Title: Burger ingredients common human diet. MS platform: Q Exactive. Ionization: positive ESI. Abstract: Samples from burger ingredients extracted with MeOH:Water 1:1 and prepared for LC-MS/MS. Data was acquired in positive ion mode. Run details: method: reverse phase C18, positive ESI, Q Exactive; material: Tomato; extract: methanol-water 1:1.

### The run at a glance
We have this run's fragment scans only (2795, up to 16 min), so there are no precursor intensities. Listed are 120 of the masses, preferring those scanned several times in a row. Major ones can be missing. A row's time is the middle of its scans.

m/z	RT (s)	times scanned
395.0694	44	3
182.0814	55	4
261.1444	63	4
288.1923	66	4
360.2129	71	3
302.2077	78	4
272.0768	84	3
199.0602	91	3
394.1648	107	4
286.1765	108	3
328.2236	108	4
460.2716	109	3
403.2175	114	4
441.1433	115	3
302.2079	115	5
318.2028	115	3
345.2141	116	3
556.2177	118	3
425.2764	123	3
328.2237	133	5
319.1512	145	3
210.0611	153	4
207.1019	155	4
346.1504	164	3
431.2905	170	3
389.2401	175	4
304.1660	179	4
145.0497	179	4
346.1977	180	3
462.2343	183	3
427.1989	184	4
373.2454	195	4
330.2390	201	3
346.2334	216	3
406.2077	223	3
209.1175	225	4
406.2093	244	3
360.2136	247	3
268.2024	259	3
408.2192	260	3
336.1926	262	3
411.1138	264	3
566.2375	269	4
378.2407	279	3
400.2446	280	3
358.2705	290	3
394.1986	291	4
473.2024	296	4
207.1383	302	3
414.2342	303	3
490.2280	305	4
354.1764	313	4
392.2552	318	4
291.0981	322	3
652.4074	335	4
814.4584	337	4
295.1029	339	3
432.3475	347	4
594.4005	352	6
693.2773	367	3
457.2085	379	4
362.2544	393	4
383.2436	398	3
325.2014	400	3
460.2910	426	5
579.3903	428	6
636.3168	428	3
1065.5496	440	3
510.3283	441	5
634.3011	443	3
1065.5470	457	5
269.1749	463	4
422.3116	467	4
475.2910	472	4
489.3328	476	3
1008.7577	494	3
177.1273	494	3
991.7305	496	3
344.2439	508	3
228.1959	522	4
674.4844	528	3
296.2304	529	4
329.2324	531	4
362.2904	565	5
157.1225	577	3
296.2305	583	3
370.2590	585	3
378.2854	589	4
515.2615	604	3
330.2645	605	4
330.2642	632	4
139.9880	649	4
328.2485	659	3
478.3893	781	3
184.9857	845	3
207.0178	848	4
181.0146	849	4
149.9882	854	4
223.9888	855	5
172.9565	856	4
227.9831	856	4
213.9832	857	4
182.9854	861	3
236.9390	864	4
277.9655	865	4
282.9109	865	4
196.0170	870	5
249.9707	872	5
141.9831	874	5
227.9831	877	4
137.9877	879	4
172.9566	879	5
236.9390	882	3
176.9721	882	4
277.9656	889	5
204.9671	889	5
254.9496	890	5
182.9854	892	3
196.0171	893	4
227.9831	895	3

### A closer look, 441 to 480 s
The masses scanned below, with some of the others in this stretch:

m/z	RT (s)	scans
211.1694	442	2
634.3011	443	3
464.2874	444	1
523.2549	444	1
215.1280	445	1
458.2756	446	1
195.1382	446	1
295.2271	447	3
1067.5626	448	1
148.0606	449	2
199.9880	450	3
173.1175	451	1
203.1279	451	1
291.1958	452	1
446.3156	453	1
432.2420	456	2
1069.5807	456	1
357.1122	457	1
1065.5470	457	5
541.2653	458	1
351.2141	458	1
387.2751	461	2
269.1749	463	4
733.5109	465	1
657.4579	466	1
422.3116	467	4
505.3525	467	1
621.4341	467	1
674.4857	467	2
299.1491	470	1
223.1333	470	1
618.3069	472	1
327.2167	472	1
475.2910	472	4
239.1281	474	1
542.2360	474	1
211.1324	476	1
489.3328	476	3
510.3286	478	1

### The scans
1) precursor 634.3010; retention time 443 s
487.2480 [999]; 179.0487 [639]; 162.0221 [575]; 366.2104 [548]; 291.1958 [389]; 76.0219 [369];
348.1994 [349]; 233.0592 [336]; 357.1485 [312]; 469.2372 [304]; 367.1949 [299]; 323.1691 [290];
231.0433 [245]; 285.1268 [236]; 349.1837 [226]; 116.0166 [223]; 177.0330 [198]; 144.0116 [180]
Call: C28H48N3O11S+; most likely C28H47N3O11S as [M+H]+. No structure assigned. (p = 0.75). Class: Carboxylic acids and derivatives.
Peak formulas, by exact mass:
  76.0219 C2H6NS+
  116.0166 C4H6NOS+
  144.0116 C5H6NO2S+
  162.0221 C5H8NO3S+
  231.0433 C8H11N2O4S+
  291.1958 C18H27O3+
  348.1994 C20H30NO2S+
  349.1837 C20H29O3S+
  357.1485 C16H25N2O5S+
  366.2104 C20H32NO3S+
  367.1949 C20H31O4S+
  469.2372 C23H37N2O6S+
  487.2480 C23H39N2O7S+

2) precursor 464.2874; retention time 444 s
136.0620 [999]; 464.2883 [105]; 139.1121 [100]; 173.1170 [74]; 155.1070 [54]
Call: C23H38N5O5+; most likely C23H37N5O5 as [M+H]+. No structure assigned. (p = 0.72).
Peak formulas, by exact mass:
  136.0620 C5H6N5+
  139.1121 C9H15O+
  155.1070 C9H15O2+
  173.1170 C9H17O3+
  464.2883 C23H38N5O5+ precursor

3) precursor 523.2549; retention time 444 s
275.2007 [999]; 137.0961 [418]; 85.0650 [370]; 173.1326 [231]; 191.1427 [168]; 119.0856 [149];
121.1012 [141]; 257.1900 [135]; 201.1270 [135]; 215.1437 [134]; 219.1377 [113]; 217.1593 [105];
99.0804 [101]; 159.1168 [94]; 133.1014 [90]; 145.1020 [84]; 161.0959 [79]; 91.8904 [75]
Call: Candidate ion formulas, none certain: C27H39O10+ 0.77. If C27H39O10+: assigned ions: 275.2007 C18H27O2+, 257.1900 C18H25O+, 219.1377 C14H19O2+, 217.1593 C15H21O+, 215.1437 C15H19O+, 201.1270 C14H17O+, 191.1427 C13H19O+, 173.1326 C13H17+, 161.0959 C11H13O+, 159.1168 C12H15+, 145.1020 C11H13+, 137.0961 C9H13O+, 133.1014 C10H13+, 121.1012 C9H13+, 119.0856 C9H11+, 99.0804 C6H11O+, 85.0650 C5H9O+.

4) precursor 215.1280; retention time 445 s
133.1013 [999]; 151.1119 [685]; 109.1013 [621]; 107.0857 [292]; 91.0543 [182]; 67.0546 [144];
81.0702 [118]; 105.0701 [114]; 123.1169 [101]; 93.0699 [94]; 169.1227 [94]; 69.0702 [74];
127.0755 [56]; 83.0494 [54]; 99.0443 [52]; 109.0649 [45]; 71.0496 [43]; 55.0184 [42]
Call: C11H19O4+; most likely C11H18O4 as [M+H]+. No structure assigned. (p = 0.85).
Peak formulas, by exact mass:
  55.0184 C3H3O+
  67.0546 C5H7+
  69.0702 C5H9+
  71.0496 C4H7O+
  81.0702 C6H9+
  83.0494 C5H7O+
  91.0543 C7H7+
  93.0699 C7H9+
  99.0443 C5H7O2+
  105.0701 C8H9+
  107.0857 C8H11+
  109.0649 C7H9O+
  109.1013 C8H13+
  123.1169 C9H15+
  127.0755 C7H11O2+
  133.1013 C10H13+
  151.1119 C10H15O+
  169.1227 C10H17O2+

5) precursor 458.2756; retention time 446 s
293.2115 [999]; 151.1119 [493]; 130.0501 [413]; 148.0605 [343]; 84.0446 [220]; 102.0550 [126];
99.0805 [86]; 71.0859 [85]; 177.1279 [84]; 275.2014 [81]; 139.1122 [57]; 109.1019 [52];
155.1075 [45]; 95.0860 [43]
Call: C23H40NO8+; most likely C23H39NO8 as [M+H]+. No structure assigned. (p = 0.95).
Peak formulas, by exact mass:
  71.0859 C5H11+
  84.0446 C4H6NO+
  95.0860 C7H11+
  99.0805 C6H11O+
  102.0550 C4H8NO2+
  109.1019 C8H13+
  130.0501 C5H8NO3+
  139.1122 C9H15O+
  148.0605 C5H10NO4+
  151.1119 C10H15O+
  155.1075 C9H15O2+
  177.1279 C12H17O+
  275.2014 C18H27O2+
  293.2115 C18H29O3+

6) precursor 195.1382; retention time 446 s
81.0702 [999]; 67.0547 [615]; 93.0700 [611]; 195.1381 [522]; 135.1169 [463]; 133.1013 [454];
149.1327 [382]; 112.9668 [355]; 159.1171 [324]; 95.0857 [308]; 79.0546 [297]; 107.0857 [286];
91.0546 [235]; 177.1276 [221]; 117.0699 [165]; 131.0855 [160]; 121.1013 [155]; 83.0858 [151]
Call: The ion is C12H19O2+. (p = 1.00).
Peak formulas, by exact mass:
  67.0547 C5H7+
  79.0546 C6H7+
  81.0702 C6H9+
  83.0858 C6H11+
  91.0546 C7H7+
  93.0700 C7H9+
  95.0857 C7H11+
  107.0857 C8H11+
  117.0699 C9H9+
  121.1013 C9H13+
  131.0855 C10H11+
  133.1013 C10H13+
  135.1169 C10H15+
  149.1327 C11H17+
  159.1171 C12H15+
  177.1276 C12H17O+
  195.1381 C12H19O2+ precursor

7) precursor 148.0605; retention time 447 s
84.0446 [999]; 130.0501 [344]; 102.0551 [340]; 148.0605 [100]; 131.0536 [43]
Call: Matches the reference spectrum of glutamic acid. Formula C5H9NO4, ion [M+H]+, structure NC(CCC(=O)O)C(=O)O. A positional isomer or stereoisomer could give the same spectrum.
Peak formulas, by exact mass:
  84.0446 C4H6NO+
  102.0551 C4H8NO2+
  130.0501 C5H8NO3+
  148.0605 C5H10NO4+ precursor

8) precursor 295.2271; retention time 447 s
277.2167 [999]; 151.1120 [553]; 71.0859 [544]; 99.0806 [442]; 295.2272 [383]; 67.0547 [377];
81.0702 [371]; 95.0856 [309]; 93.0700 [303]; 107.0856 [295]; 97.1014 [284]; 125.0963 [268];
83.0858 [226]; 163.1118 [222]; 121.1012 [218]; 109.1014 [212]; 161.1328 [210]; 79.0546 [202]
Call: The ion is C18H31O3+. May be an in-source fragment. (p = 1.00).
Peak formulas, by exact mass:
  67.0547 C5H7+
  71.0859 C5H11+
  79.0546 C6H7+
  81.0702 C6H9+
  83.0858 C6H11+
  93.0700 C7H9+
  95.0856 C7H11+
  97.1014 C7H13+
  99.0806 C6H11O+
  107.0856 C8H11+
  109.1014 C8H13+
  121.1012 C9H13+
  125.0963 C8H13O+
  151.1120 C10H15O+
  161.1328 C12H17+
  163.1118 C11H15O+
  277.2167 C18H29O2+
  295.2272 C18H31O3+ precursor

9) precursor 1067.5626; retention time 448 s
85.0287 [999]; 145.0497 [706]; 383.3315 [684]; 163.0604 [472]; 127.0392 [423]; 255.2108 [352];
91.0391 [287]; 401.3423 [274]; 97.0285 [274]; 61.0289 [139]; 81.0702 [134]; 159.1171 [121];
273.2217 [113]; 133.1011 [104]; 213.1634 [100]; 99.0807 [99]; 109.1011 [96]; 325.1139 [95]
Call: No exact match. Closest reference: Mogroside IV-A, CC(CCC(OC1OC(COC2OC(CO)C(O)C(O)C2O)C(O)C(O)C1O)C(C)(C)O)C1CCC2(C)C3CC=C4C(CCC(OC5OC(COC6OC(CO)C(O)C(O)C6O)C(O)C(O)C5O)C4(C)C)C3(C)C(O)CC12C ([M+H]+ 1125.6051), shifted by -58.0419 (-C3H6O). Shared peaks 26, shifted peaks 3. Formula C51H86O23, [M+H]+. The formula is firmer than the structure.
Peak formulas, by exact mass:
  61.0289 C2H5O2+
  81.0702 C6H9+
  85.0287 C4H5O2+
  97.0285 C5H5O2+
  109.1011 C8H13+
  127.0392 C6H7O3+
  133.1011 C10H13+
  145.0497 C6H9O4+
  159.1171 C12H15+
  163.0604 C6H11O5+
  325.1139 C12H21O10+
  383.3315 C27H43O+
  401.3423 C27H45O2+

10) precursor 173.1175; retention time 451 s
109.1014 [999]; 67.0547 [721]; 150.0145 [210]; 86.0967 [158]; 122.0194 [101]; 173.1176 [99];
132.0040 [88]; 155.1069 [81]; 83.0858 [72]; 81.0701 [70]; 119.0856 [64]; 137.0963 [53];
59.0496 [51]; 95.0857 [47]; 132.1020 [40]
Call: Losses from the precursor: CH2O2 + H2O to 109.1014. Low-mass fragments fit 155.1069 C9H15O2+, 109.1014 C8H13+, 83.0858 C6H11+, 81.0701 C6H9+, 67.0547 C5H7+, 59.0496 C3H7O+.

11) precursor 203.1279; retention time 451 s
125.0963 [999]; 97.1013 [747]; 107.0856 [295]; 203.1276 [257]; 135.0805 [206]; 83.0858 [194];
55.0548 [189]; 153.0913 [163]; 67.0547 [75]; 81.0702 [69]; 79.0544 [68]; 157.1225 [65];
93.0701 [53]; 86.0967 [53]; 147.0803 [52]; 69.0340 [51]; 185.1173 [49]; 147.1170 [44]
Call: [M+H]+ of C10H18O4; best candidate, uncertain: COC(=O)CCCCCCCC(=O)O. (p = 0.66).
Peak formulas, by exact mass:
  55.0548 C4H7+
  67.0547 C5H7+
  69.0340 C4H5O+
  79.0544 C6H7+
  81.0702 C6H9+
  83.0858 C6H11+
  93.0701 C7H9+
  97.1013 C7H13+
  107.0856 C8H11+
  125.0963 C8H13O+
  135.0805 C9H11O+
  153.0913 C9H13O2+
  157.1225 C9H17O2+
  185.1173 C10H17O3+
  203.1276 C10H19O4+ precursor
Structure candidates for C10H18O4 [M+H]+, most likely first:
  COC(=O)CCCCCCCC(=O)O: 66%
  Sebacic acid, O=C(O)CCCCCCCCC(=O)O: 9%
  none of these: 25%

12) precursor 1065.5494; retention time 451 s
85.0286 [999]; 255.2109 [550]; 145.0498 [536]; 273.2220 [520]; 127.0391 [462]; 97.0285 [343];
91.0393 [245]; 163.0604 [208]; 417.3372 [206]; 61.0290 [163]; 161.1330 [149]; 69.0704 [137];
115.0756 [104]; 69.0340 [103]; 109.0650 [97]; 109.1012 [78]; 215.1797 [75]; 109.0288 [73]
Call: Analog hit: Shatavarin I | CC(CCC1(O)OC2CC3C4CCC5CC(OC6OC(CO)C(OC7OC(C)C(O)C(O)C7O)C(O)C6OC6OC(CO)C(O)C(O)C6O)CCC5(C)C4CCC3(C)C2C1C)COC1OC(CO)C(O)C(O)C1O | [M+H]+ | delta -2.0157 | -H2. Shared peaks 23, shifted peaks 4. So [M+H]+ of C51H84O23. The scaffold is a hypothesis.
Peak formulas, by exact mass:
  85.0286 C4H5O2+
  91.0393 C3H7O3+
  97.0285 C5H5O2+
  109.0288 C6H5O2+
  109.0650 C7H9O+
  109.1012 C8H13+
  115.0756 C6H11O2+
  127.0391 C6H7O3+
  145.0498 C6H9O4+
  161.1330 C12H17+
  163.0604 C6H11O5+
  255.2109 C19H27+
  273.2220 C19H29O+
  417.3372 C27H45O3+

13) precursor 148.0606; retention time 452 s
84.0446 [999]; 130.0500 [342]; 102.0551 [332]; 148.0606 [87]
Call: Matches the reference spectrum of glutamic acid. Formula C5H9NO4, ion [M+H]+, structure OC(=O)CCC(N)C(=O)O. A positional isomer or stereoisomer could give the same spectrum.
Peak formulas, by exact mass:
  84.0446 C4H6NO+
  102.0551 C4H8NO2+
  130.0500 C5H8NO3+
  148.0606 C5H10NO4+ precursor

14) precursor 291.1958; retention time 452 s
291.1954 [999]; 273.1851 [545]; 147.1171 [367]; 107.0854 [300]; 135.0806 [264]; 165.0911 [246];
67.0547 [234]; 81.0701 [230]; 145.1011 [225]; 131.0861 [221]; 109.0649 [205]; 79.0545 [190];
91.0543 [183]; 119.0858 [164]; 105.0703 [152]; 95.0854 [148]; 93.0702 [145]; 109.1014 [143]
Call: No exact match. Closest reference: FA 18:4;O ([M+H-H2O]+ 275.2006), shifted by +15.9949 (+O). 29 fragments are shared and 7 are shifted. Ion formula C18H27O3+. Suggests an extra oxygen (hydroxylated or oxidized form). Treat the relationship as a lead only.
Peak formulas, by exact mass:
  67.0547 C5H7+
  79.0545 C6H7+
  81.0701 C6H9+
  91.0543 C7H7+
  93.0702 C7H9+
  95.0854 C7H11+
  105.0703 C8H9+
  107.0854 C8H11+
  109.0649 C7H9O+
  109.1014 C8H13+
  119.0858 C9H11+
  131.0861 C10H11+
  135.0806 C9H11O+
  145.1011 C11H13+
  147.1171 C11H15+
  165.0911 C10H13O2+
  273.1851 C18H25O2+
  291.1954 C18H27O3+ precursor

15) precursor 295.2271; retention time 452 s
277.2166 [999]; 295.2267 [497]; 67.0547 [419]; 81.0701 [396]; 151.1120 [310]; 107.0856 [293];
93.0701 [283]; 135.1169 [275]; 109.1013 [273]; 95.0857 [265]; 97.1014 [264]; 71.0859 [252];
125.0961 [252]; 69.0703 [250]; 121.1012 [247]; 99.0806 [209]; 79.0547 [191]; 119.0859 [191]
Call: The ion is C18H31O3+. May be an in-source fragment. (p = 1.00).
Peak formulas, by exact mass:
  67.0547 C5H7+
  69.0703 C5H9+
  71.0859 C5H11+
  79.0547 C6H7+
  81.0701 C6H9+
  93.0701 C7H9+
  95.0857 C7H11+
  97.1014 C7H13+
  99.0806 C6H11O+
  107.0856 C8H11+
  109.1013 C8H13+
  119.0859 C9H11+
  121.1012 C9H13+
  125.0961 C8H13O+
  135.1169 C10H15+
  151.1120 C10H15O+
  277.2166 C18H29O2+
  295.2267 C18H31O3+ precursor

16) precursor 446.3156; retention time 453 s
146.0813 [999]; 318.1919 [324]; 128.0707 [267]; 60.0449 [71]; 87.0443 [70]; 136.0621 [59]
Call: Low-mass fragments fit 146.0813 C6H12NO3+, 136.0621 C5H6N5+, 128.0707 C6H10NO2+, 87.0443 C4H7O2+, 60.0449 C2H6NO+.

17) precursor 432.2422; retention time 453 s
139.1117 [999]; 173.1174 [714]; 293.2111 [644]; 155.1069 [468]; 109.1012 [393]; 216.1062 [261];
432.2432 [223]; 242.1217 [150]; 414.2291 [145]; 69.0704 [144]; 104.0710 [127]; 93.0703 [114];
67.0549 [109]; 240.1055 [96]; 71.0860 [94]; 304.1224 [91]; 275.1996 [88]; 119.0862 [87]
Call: Candidate ion formulas, none certain: C21H38NO6S+ 0.66. Top candidate: [M+H]+ of C21H37NO6S. If C21H38NO6S+: peaks explained: 304.1224 C13H22NO5S+, 293.2111 C18H29O3+, 242.1217 C12H20NO2S+, 240.1055 C12H18NO2S+, 216.1062 C10H18NO2S+, 173.1174 C9H17O3+, 155.1069 C9H15O2+, 139.1117 C9H15O+, 119.0862 C9H11+, 109.1012 C8H13+, 104.0710 C4H10NO2+, 93.0703 C7H9+, 71.0860 C5H11+, 69.0704 C5H9+, 67.0549 C5H7+.

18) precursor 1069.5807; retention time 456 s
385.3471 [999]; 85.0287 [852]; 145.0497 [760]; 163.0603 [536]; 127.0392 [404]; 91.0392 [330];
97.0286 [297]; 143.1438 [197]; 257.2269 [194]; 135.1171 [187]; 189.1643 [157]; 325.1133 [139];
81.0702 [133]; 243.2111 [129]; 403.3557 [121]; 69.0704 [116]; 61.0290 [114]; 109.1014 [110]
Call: The ion is C51H89O23+. (p = 0.99). Class: Steroids and steroid derivatives.
Peak formulas, by exact mass:
  61.0290 C2H5O2+
  69.0704 C5H9+
  81.0702 C6H9+
  85.0287 C4H5O2+
  91.0392 C3H7O3+
  97.0286 C5H5O2+
  109.1014 C8H13+
  127.0392 C6H7O3+
  135.1171 C10H15+
  143.1438 C9H19O+
  145.0497 C6H9O4+
  163.0603 C6H11O5+
  189.1643 C14H21+
  243.2111 C18H27+
  257.2269 C19H29+
  325.1133 C12H21O10+
  385.3471 C27H45O+

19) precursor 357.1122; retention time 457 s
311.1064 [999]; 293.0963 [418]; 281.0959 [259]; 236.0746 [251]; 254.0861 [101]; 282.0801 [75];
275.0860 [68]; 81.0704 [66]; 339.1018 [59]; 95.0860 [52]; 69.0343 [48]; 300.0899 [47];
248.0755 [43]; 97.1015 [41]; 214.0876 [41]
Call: Best ion formula, uncertain: C15H21N2O6S+. (p = 0.75).
Peak formulas, by exact mass:
  69.0343 C4H5O+
  81.0704 C6H9+
  95.0860 C7H11+
  97.1015 C7H13+
  236.0746 C12H14NO2S+
  275.0860 C14H15N2O2S+
  281.0959 C13H17N2O3S+
  282.0801 C13H16NO4S+
  293.0963 C14H17N2O3S+
  300.0899 C13H18NO5S+
  311.1064 C14H19N2O4S+
  339.1018 C15H19N2O5S+

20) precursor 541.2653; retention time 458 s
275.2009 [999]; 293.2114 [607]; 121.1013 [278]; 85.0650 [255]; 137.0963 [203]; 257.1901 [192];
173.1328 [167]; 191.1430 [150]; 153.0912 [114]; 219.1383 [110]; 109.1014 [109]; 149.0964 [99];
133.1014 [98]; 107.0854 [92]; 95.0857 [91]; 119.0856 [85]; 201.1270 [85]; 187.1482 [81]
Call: The ion is C27H41O11+. (p = 0.91).
Peak formulas, by exact mass:
  85.0650 C5H9O+
  95.0857 C7H11+
  107.0854 C8H11+
  109.1014 C8H13+
  119.0856 C9H11+
  121.1013 C9H13+
  133.1014 C10H13+
  137.0963 C9H13O+
  149.0964 C10H13O+
  153.0912 C9H13O2+
  173.1328 C13H17+
  187.1482 C14H19+
  191.1430 C13H19O+
  201.1270 C14H17O+
  219.1383 C14H19O2+
  257.1901 C18H25O+
  275.2009 C18H27O2+
  293.2114 C18H29O3+

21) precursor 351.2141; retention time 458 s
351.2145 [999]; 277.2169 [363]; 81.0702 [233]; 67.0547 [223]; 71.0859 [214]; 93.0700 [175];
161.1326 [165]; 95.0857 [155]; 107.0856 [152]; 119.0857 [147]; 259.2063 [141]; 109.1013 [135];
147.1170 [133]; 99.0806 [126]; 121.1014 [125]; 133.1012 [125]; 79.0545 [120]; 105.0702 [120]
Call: Best ion formula, uncertain: C18H32NaO5+. Another ion of the same compound would help confirm this. (p = 0.79).
Peak formulas, by exact mass:
  67.0547 C5H7+
  71.0859 C5H11+
  79.0545 C6H7+
  81.0702 C6H9+
  93.0700 C7H9+
  95.0857 C7H11+
  99.0806 C6H11O+
  105.0702 C8H9+
  107.0856 C8H11+
  109.1013 C8H13+
  119.0857 C9H11+
  121.1014 C9H13+
  133.1012 C10H13+
  147.1170 C11H15+
  161.1326 C12H17+
  259.2063 C18H27O+
  277.2169 C18H29O2+
  351.2145 C18H32NaO5+ precursor

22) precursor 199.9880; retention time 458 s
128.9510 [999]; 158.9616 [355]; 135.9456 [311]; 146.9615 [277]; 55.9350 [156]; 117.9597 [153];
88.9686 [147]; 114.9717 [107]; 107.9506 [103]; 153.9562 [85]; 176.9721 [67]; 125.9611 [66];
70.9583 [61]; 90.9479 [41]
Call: Likely inorganic or metal-containing ion. (p = 0.80)

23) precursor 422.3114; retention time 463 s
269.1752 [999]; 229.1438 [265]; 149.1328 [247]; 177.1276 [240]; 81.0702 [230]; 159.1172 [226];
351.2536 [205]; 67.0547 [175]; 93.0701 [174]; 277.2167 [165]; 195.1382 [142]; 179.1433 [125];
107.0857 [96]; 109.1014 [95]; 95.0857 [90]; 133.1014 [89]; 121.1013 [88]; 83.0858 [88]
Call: Best ion formula, uncertain: C21H44NO7+. (p = 0.90).
Peak formulas, by exact mass:
  67.0547 C5H7+
  81.0702 C6H9+
  83.0858 C6H11+
  93.0701 C7H9+
  95.0857 C7H11+
  107.0857 C8H11+
  109.1014 C8H13+
  121.1013 C9H13+
  133.1014 C10H13+
  149.1328 C11H17+
  159.1172 C12H15+
  177.1276 C12H17O+
  179.1433 C12H19O+
  195.1382 C12H19O2+
  229.1438 C12H21O4+
  277.2167 C18H29O2+
  351.2536 C21H35O4+

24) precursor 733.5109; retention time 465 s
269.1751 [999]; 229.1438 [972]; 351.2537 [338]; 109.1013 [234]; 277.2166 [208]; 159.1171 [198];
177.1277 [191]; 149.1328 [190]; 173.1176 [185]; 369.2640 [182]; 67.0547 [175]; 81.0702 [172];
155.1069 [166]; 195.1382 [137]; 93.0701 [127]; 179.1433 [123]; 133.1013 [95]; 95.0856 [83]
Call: Candidate ion formulas, none certain: C39H73O12+ 0.70. Top candidate: [M+H]+ of C39H72O12. If C39H73O12+: assigned product ions: 369.2640 C21H37O5+, 351.2537 C21H35O4+, 277.2166 C18H29O2+, 269.1751 C15H25O4+, 229.1438 C12H21O4+, 195.1382 C12H19O2+, 179.1433 C12H19O+, 177.1277 C12H17O+, 173.1176 C9H17O3+, 159.1171 C12H15+, 155.1069 C9H15O2+, 149.1328 C11H17+, 133.1013 C10H13+, 109.1013 C8H13+, 95.0856 C7H11+, 93.0701 C7H9+, 81.0702 C6H9+, 67.0547 C5H7+.

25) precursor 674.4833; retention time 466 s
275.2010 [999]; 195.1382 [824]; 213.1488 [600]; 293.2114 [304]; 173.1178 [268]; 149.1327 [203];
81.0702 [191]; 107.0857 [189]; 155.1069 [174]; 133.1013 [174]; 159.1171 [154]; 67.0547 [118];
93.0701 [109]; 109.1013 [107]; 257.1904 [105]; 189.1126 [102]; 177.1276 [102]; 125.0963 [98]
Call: C36H68NO10+; most likely C36H64O10 as [M+NH4]+. No structure assigned. (p = 0.71).
Peak formulas, by exact mass:
  67.0547 C5H7+
  81.0702 C6H9+
  93.0701 C7H9+
  107.0857 C8H11+
  109.1013 C8H13+
  125.0963 C8H13O+
  133.1013 C10H13+
  149.1327 C11H17+
  155.1069 C9H15O2+
  159.1171 C12H15+
  173.1178 C9H17O3+
  177.1276 C12H17O+
  189.1126 C9H17O4+
  195.1382 C12H19O2+
  213.1488 C12H21O3+
  257.1904 C18H25O+
  275.2010 C18H27O2+
  293.2114 C18H29O3+

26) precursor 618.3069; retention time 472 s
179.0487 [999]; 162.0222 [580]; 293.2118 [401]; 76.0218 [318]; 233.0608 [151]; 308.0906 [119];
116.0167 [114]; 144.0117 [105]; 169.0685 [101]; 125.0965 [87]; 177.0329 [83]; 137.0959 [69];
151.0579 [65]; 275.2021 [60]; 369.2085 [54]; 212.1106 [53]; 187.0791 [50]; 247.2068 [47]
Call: C28H48N3O10S+; most likely C28H47N3O10S as [M+H]+. No structure assigned. (p = 0.88).
Peak formulas, by exact mass:
  76.0218 C2H6NS+
  116.0167 C4H6NOS+
  125.0965 C8H13O+
  137.0959 C9H13O+
  144.0117 C5H6NO2S+
  151.0579 C9H11S+
  162.0222 C5H8NO3S+
  169.0685 C9H13OS+
  187.0791 C9H15O2S+
  212.1106 C11H18NOS+
  233.0608 C16H9O2+
  247.2068 C17H27O+
  293.2118 C18H29O3+
  308.0906 C10H18N3O6S+

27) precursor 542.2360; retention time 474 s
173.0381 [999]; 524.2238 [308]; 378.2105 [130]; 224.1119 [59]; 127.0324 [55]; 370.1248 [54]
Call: No annotation.

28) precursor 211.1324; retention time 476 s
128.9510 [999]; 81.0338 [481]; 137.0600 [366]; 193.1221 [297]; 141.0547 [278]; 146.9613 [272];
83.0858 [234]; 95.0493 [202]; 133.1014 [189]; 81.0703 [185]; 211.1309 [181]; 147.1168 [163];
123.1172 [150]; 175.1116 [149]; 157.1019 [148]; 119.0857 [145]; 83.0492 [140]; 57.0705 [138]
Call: C12H19O3+; most likely C12H18O3 as [M+H]+. No structure assigned. (p = 0.89).
Peak formulas, by exact mass:
  57.0705 C4H9+
  81.0338 C5H5O+
  81.0703 C6H9+
  83.0492 C5H7O+
  83.0858 C6H11+
  95.0493 C6H7O+
  119.0857 C9H11+
  123.1172 C9H15+
  133.1014 C10H13+
  137.0600 C8H9O2+
  141.0547 C7H9O3+
  147.1168 C11H15+
  157.1019 C12H13+
  175.1116 C12H15O+
  193.1221 C12H17O2+
  211.1309 C12H19O3+ precursor
Structure candidates for C12H18O3 [M+H]+, most likely first:
  2-furan-octanoic acid, O=C(O)CCCCCCCc1ccco1: 28%
  none of these: 72%

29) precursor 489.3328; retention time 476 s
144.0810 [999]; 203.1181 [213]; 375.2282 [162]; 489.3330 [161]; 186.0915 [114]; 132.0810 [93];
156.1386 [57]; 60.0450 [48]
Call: C28H45N2O5+; most likely C28H44N2O5 as [M+H]+. No structure assigned. (p = 0.73).
Peak formulas, by exact mass:
  60.0450 C2H6NO+
  132.0810 C9H10N+
  144.0810 C10H10N+
  156.1386 C9H18NO+
  186.0915 C12H12NO+
  203.1181 C12H15N2O+
  375.2282 C21H31N2O4+
  489.3330 C28H45N2O5+ precursor

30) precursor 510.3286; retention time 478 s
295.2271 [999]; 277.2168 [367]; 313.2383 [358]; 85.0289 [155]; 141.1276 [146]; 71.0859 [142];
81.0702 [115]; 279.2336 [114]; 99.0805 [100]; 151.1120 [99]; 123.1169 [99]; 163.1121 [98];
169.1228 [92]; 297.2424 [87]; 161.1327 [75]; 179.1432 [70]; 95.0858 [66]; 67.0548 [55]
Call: C24H48NO10+; most likely C24H44O10 as [M+NH4]+. No structure assigned. (p = 0.78).
Peak formulas, by exact mass:
  67.0548 C5H7+
  71.0859 C5H11+
  81.0702 C6H9+
  85.0289 C4H5O2+
  95.0858 C7H11+
  99.0805 C6H11O+
  123.1169 C9H15+
  141.1276 C9H17O+
  151.1120 C10H15O+
  161.1327 C12H17+
  163.1121 C11H15O+
  169.1228 C10H17O2+
  179.1432 C12H19O+
  277.2168 C18H29O2+
  297.2424 C18H33O3+
  313.2383 C18H33O4+

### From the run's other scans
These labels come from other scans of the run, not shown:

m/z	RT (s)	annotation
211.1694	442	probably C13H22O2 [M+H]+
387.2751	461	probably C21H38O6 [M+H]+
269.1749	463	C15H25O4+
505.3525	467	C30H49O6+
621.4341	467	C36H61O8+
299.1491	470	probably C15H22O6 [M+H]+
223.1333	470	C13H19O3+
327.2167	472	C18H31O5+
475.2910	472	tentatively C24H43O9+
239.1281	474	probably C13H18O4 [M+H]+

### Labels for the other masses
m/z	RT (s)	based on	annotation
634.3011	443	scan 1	probably C28H47N3O11S [M+H]+
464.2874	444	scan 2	probably C23H37N5O5 [M+H]+
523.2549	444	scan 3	unknown
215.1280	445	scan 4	probably C11H18O4 [M+H]+
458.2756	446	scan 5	probably C23H39NO8 [M+H]+
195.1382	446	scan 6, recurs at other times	C12H19O2+ (perhaps background, or a peak's tail)
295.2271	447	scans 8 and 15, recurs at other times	C18H31O3+ (perhaps background, or a peak's tail)
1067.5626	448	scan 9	probably C51H86O23 [M+H]+
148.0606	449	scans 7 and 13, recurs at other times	putatively glutamic acid, C5H9NO4 [M+H]+ (perhaps background, or a peak's tail)
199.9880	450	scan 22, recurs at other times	probably an inorganic or metal-containing ion (perhaps background, or a peak's tail)
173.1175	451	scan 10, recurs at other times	unknown (perhaps background, or a peak's tail)
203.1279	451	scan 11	tentatively COC(=O)CCCCCCCC(=O)O, C10H18O4 [M+H]+
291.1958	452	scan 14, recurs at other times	C18H27O3+ (perhaps background, or a peak's tail)
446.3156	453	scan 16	unknown
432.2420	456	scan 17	unknown
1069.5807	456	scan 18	C51H89O23+
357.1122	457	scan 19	tentatively C15H21N2O6S+
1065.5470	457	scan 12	probably C51H84O23 [M+H]+
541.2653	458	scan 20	C27H41O11+
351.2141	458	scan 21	tentatively C18H32NaO5+
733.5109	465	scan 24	unknown
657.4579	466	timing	probably [M+H]+ of the molecule that gives 674.4857 (C36H64O10)
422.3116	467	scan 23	tentatively C21H44NO7+
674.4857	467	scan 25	probably C36H64O10 [M+NH4]+
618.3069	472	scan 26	probably C28H47N3O10S [M+H]+
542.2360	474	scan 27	unknown
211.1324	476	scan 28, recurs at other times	probably C12H18O3 [M+H]+ (perhaps background, or a peak's tail)
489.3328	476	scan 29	probably C28H44N2O5 [M+H]+
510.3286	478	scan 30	probably C24H44O10 [M+NH4]+

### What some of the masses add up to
- At 467 s, 2 masses probably come from one molecule, C36H64O10: 674.4857 [M+NH4]+ and 657.4579 [M+H]+.